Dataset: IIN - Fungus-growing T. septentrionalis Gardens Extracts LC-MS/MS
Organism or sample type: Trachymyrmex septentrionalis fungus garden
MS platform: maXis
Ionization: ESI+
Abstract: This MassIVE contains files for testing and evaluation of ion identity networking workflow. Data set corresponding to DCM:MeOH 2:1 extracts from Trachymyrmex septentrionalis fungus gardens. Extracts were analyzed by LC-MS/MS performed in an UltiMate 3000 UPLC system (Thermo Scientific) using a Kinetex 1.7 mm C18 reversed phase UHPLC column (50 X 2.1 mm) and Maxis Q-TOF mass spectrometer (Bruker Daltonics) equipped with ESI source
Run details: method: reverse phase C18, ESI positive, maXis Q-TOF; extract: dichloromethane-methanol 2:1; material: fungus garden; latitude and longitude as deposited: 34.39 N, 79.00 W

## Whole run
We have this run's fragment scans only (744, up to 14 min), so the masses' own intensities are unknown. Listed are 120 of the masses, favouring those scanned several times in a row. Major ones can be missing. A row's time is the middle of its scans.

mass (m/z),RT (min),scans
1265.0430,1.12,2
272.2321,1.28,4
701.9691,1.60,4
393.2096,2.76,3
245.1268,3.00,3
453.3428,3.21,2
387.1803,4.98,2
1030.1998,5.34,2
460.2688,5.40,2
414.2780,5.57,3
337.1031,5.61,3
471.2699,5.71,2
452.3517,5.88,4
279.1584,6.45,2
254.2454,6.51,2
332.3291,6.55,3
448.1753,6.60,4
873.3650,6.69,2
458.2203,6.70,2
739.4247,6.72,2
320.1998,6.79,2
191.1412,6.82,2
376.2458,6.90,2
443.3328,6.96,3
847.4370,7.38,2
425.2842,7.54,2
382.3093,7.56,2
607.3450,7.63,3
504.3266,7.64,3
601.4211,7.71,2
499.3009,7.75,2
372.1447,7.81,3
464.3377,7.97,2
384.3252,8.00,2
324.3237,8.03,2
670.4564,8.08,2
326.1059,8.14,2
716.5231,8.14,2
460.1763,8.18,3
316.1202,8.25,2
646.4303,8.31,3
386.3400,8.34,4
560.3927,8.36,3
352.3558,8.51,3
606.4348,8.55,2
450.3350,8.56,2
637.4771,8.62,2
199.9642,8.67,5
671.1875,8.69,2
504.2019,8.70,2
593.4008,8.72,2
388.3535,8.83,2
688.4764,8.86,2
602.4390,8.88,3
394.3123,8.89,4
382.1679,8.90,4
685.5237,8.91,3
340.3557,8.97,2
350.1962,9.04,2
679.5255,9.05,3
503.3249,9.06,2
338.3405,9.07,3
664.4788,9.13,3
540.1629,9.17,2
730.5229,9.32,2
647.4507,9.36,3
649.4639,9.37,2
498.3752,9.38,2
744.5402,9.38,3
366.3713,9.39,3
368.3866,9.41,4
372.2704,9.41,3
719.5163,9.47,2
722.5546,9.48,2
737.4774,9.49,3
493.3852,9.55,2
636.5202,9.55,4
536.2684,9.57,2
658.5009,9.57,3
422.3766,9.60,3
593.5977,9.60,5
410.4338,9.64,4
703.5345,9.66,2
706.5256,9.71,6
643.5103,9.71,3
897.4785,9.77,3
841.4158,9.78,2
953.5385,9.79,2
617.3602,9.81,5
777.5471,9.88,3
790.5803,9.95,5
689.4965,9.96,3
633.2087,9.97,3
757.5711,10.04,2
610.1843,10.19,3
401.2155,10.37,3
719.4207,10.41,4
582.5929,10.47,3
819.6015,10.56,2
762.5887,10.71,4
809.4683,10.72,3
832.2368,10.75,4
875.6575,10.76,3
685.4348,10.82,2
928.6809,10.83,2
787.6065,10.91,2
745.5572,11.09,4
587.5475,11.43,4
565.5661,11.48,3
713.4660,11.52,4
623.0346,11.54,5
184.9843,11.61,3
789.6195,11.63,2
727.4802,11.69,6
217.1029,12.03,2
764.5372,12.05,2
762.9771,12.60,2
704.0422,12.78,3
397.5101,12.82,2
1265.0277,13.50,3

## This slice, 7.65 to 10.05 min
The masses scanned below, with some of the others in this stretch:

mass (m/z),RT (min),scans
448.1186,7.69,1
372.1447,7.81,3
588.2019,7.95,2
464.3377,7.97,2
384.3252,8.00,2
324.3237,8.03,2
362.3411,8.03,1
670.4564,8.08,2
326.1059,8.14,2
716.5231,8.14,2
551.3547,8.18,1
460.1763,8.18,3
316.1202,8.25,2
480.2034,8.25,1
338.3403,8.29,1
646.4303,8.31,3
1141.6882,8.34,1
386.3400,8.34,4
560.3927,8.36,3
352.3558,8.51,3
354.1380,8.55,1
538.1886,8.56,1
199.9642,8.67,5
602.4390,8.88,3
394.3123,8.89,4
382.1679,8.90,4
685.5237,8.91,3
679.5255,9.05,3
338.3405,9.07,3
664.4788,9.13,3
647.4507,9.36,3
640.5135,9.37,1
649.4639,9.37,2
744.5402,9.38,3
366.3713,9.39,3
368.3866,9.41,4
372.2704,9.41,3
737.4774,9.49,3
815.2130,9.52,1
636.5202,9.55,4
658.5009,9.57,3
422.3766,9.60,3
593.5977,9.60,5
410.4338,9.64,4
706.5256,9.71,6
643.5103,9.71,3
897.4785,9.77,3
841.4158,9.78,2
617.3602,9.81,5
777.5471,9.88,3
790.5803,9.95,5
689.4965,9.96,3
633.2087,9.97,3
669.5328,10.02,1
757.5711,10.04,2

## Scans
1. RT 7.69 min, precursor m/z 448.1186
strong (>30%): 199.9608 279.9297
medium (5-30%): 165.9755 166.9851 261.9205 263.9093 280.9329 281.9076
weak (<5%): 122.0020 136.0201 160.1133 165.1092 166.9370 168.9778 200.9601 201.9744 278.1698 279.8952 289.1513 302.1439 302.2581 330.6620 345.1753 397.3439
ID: Ranked ion formulas (unconfirmed): C19H27ClNO7S+, score 0.10.

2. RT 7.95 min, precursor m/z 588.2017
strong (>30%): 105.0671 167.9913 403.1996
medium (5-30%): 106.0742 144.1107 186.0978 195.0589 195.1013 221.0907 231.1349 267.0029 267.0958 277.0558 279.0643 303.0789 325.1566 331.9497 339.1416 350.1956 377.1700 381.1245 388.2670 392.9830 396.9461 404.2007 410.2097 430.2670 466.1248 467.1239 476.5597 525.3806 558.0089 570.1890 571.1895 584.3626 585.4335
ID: Neutral losses: H2O to 570.1890. Ranked ion formulas (unconfirmed): C28H34N3O9S+, score 0.13; C25H32F2N3O11+, score 0.11.

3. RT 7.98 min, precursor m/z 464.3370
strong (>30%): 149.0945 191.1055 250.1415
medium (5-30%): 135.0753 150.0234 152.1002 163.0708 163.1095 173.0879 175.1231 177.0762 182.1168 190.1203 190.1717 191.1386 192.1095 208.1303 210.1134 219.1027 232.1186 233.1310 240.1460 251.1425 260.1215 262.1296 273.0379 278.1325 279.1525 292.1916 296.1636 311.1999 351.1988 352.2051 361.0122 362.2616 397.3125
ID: Ion formula probably C27H46NO5+.
Peak formulas, by exact mass: 292.1916 C17H26NO3+; 250.1415 C14H20NO3+; 233.1310 C18H17+; 232.1186 C10H18NO5+; 219.1027 C13H15O3+; 210.1134 C11H16NO3+; 191.1055 C12H15O2+; 182.1168 C10H16NO2+; 177.0762 C7H13O5+

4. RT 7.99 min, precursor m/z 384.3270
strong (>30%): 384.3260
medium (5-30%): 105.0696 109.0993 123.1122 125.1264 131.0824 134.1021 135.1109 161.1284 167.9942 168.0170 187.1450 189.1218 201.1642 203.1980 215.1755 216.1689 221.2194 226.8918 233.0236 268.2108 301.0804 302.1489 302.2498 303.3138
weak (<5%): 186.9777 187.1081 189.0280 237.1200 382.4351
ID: Ion formula probably C26H42NO+. A better scan would help confirm this.

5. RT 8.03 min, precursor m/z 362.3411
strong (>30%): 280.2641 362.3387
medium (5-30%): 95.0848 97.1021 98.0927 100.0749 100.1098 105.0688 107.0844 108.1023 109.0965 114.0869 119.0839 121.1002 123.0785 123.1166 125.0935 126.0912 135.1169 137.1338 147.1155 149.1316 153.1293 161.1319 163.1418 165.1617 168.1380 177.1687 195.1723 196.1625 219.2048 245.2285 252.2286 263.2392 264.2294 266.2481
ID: Ion C24H44NO+, likely [M+H]+ of C24H43NO; structure open.

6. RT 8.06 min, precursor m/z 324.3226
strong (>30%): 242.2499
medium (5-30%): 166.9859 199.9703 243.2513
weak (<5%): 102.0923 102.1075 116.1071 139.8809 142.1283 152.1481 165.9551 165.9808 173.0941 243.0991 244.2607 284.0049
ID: Composition C21H42NO+; not identified further. A better scan would help confirm this.

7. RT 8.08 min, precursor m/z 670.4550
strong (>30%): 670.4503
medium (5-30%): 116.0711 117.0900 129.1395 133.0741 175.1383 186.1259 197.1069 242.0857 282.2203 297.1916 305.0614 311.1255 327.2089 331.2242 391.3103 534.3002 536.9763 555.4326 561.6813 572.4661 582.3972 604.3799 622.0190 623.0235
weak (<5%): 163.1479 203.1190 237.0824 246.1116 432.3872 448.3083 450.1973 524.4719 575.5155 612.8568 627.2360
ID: By mass alone: 163.1479 C12H19+, 129.1395 C7H17N2+, 116.0711 C5H10NO2+.

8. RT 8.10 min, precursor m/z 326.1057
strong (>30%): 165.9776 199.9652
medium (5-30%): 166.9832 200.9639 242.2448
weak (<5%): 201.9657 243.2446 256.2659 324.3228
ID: Ion formula probably C16H24NS3+.
Peak formulas, by exact mass: 199.9652 C7H6NS3+; 165.9776 C7H4NS2+

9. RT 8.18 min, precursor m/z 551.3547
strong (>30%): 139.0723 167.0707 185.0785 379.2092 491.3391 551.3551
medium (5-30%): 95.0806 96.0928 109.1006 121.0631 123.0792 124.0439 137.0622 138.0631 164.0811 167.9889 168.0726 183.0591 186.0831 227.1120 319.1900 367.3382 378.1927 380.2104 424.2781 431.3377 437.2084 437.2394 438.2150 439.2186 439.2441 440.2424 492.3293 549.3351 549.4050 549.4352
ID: Ion C29H52NaO8+, likely [M+Na]+ of C29H52O8; structure open.
Peak formulas, by exact mass: 551.3551 precursor; 491.3391 C29H47O6+; 431.3377 C24H47O6+; 379.2092 C19H32NaO6+; 367.3382 C27H43+; 319.1900 C17H28NaO4+; 227.1120 C8H19O7+; 185.0785 C7H14NaO4+; 167.0707 C9H11O3+; 139.0723 C6H12NaO2+; 121.0631 C6H10NaO+; 109.1006 C8H13+

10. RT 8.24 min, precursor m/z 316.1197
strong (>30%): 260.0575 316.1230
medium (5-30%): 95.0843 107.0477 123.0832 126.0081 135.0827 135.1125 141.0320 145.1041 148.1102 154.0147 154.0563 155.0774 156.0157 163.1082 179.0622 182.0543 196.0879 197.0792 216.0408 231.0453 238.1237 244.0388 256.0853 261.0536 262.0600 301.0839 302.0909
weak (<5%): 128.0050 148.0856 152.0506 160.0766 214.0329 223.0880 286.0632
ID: [M+H]+ of C17H18ClN3O; best candidate, uncertain: Bumetrizole, Cc1cc(-n2nc3ccc(Cl)cc3n2)c(O)c(C(C)(C)C)c1. Likely class: Azoles.
Ranked candidates for C17H18ClN3O [M+H]+: Bumetrizole, Cc1cc(-n2nc3ccc(Cl)cc3n2)c(O)c(C(C)(C)C)c1: 0.58; none of these: 0.42
Peak formulas, by exact mass: 316.1230 precursor; 260.0575 C13H11ClN3O+ (C4H8 lost); 238.1237 C16H16NO+ (CH3ClN2 lost); 179.0622 C11H12Cl+; 160.0766 C10H10NO+; 152.0506 C11H6N+; 148.0856 C8H10N3+; 95.0843 C7H11+

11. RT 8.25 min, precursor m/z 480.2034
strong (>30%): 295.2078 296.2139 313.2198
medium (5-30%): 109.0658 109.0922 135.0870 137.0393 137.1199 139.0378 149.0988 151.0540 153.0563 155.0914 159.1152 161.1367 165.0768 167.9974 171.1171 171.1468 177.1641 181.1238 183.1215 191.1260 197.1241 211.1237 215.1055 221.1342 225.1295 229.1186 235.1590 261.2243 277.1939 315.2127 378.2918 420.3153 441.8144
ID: By mass alone: 171.1171 C13H15+, 109.0658 C7H9O+. Ranked ion formulas (unconfirmed): C24H34NO7S+, score 0.12.

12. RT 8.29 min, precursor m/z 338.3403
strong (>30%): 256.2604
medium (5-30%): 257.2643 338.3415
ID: Composition C22H44NO+; not identified further. A better scan would help confirm this. Some main peaks are unassigned, so the spectrum may be mixed.

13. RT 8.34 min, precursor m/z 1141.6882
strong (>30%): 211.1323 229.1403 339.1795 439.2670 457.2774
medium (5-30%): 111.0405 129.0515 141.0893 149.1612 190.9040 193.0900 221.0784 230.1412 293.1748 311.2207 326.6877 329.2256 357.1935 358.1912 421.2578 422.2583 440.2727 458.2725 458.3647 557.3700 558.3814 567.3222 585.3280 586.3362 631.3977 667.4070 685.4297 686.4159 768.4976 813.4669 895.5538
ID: Ion C60H101O20+, likely [M+H]+ of C60H100O20; structure open. A better scan would help confirm this.
Peak formulas, by exact mass: 895.5538 C41H83O20+; 685.4297 C40H61O9+; 667.4070 C36H59O11+; 457.2774 C24H41O8+; 439.2670 C24H39O7+; 421.2578 C24H37O6+; 357.1935 C18H29O7+; 339.1795 C18H27O6+; 329.2256 C25H29+; 311.2207 C18H31O4+; 293.1748 C17H25O4+; 211.1323 C12H19O3+

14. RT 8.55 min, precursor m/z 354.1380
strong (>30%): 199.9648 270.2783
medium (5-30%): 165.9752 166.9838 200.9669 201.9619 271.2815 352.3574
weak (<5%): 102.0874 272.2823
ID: Ion formula probably C18H28NS3+. Some main peaks are unassigned, so the spectrum may be mixed.

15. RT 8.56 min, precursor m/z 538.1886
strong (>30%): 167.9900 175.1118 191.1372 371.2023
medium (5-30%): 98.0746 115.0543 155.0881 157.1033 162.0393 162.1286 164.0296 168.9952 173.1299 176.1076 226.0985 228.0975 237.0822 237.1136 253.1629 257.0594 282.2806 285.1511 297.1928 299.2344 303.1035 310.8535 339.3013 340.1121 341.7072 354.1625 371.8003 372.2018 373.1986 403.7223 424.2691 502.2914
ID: By mass alone: 162.1286 C11H16N+, 115.0543 C9H7+.

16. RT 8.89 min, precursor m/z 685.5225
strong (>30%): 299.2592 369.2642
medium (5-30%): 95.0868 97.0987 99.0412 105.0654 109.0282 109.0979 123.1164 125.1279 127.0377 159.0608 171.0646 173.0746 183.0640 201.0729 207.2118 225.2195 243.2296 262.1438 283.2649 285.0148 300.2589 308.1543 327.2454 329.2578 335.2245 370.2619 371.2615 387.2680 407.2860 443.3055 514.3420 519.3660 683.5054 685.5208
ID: By mass alone: 95.0868 C7H11+.

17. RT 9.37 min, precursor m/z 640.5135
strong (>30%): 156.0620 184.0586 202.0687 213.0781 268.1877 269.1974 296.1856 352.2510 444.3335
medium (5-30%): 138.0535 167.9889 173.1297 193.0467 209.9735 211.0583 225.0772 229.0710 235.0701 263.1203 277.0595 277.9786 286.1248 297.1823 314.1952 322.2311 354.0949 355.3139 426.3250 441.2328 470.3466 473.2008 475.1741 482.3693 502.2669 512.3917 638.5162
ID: Ion formula probably C37H70NO7+.
Peak formulas, by exact mass: 512.3917 C29H54NO6+; 470.3466 C26H48NO6+; 444.3335 C24H46NO6+; 352.2510 C20H34NO4+; 314.1952 C16H28NO5+; 297.1823 C20H25O2+; 296.1856 C16H26NO4+; 229.0710 C10H13O6+; 225.0772 C11H13O5+; 211.0583 C10H11O5+

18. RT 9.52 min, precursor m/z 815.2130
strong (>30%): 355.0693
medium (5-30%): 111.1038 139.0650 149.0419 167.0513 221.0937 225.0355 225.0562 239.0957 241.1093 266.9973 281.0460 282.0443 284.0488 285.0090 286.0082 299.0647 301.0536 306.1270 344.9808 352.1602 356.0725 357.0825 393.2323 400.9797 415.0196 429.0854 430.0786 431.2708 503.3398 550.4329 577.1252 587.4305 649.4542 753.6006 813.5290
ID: Likely siloxane background ion. A better scan would help confirm this.

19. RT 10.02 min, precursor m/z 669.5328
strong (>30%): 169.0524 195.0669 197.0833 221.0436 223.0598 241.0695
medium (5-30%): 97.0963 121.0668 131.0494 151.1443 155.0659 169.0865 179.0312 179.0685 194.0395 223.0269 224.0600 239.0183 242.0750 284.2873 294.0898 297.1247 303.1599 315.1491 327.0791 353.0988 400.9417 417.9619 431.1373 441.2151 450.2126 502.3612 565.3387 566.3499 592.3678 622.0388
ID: Ion formula probably C39H73O8+. A better scan would help confirm this.

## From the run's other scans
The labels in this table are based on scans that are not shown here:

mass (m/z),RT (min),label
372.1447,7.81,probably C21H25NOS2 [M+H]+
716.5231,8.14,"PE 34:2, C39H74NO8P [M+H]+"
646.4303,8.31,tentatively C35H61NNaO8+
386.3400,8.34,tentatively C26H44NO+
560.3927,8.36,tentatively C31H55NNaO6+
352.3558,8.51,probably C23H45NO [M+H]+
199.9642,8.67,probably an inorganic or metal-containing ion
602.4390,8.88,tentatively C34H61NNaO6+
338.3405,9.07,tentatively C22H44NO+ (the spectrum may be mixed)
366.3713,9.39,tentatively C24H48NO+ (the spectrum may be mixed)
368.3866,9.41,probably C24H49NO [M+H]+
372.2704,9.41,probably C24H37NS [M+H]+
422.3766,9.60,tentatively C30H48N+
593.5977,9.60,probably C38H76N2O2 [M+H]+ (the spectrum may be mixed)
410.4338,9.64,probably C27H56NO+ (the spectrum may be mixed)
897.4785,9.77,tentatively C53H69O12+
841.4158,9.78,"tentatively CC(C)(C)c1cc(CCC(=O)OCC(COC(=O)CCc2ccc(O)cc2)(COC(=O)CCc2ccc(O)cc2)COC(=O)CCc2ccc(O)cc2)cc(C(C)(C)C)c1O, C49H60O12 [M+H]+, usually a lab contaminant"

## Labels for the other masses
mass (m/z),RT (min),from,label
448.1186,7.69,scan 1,unlabelled
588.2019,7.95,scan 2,unlabelled
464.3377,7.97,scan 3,tentatively C27H46NO5+
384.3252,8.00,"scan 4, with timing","tentatively C26H42NO+, though it may just be [M+Na]+ of the molecule that gives 362.3411 (C24H43NO)"
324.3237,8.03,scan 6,probably C21H42NO+
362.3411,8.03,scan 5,probably C24H43NO [M+H]+
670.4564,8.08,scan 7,unlabelled
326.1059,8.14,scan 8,tentatively C16H24NS3+
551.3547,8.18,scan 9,probably C29H52O8 [M+Na]+
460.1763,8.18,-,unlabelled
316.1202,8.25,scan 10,"tentatively Bumetrizole, C17H18ClN3O [M+H]+, usually a lab contaminant"
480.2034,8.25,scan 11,unlabelled
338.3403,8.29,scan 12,probably C22H44NO+ (the spectrum may be mixed)
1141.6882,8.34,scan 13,probably C60H100O20 [M+H]+
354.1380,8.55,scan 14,tentatively C18H28NS3+ (the spectrum may be mixed)
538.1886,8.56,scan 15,unlabelled
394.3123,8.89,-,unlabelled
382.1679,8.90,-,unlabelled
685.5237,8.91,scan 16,unlabelled
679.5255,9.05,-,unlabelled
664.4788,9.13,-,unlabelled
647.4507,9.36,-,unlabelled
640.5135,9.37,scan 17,tentatively C37H70NO7+
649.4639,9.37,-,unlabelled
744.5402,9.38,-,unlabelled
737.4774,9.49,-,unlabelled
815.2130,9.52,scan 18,probably a siloxane background ion
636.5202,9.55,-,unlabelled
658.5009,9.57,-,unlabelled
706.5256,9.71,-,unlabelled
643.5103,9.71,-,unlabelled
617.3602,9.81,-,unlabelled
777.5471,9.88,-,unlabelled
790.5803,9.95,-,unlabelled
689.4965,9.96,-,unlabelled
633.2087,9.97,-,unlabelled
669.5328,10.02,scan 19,tentatively C39H73O8+
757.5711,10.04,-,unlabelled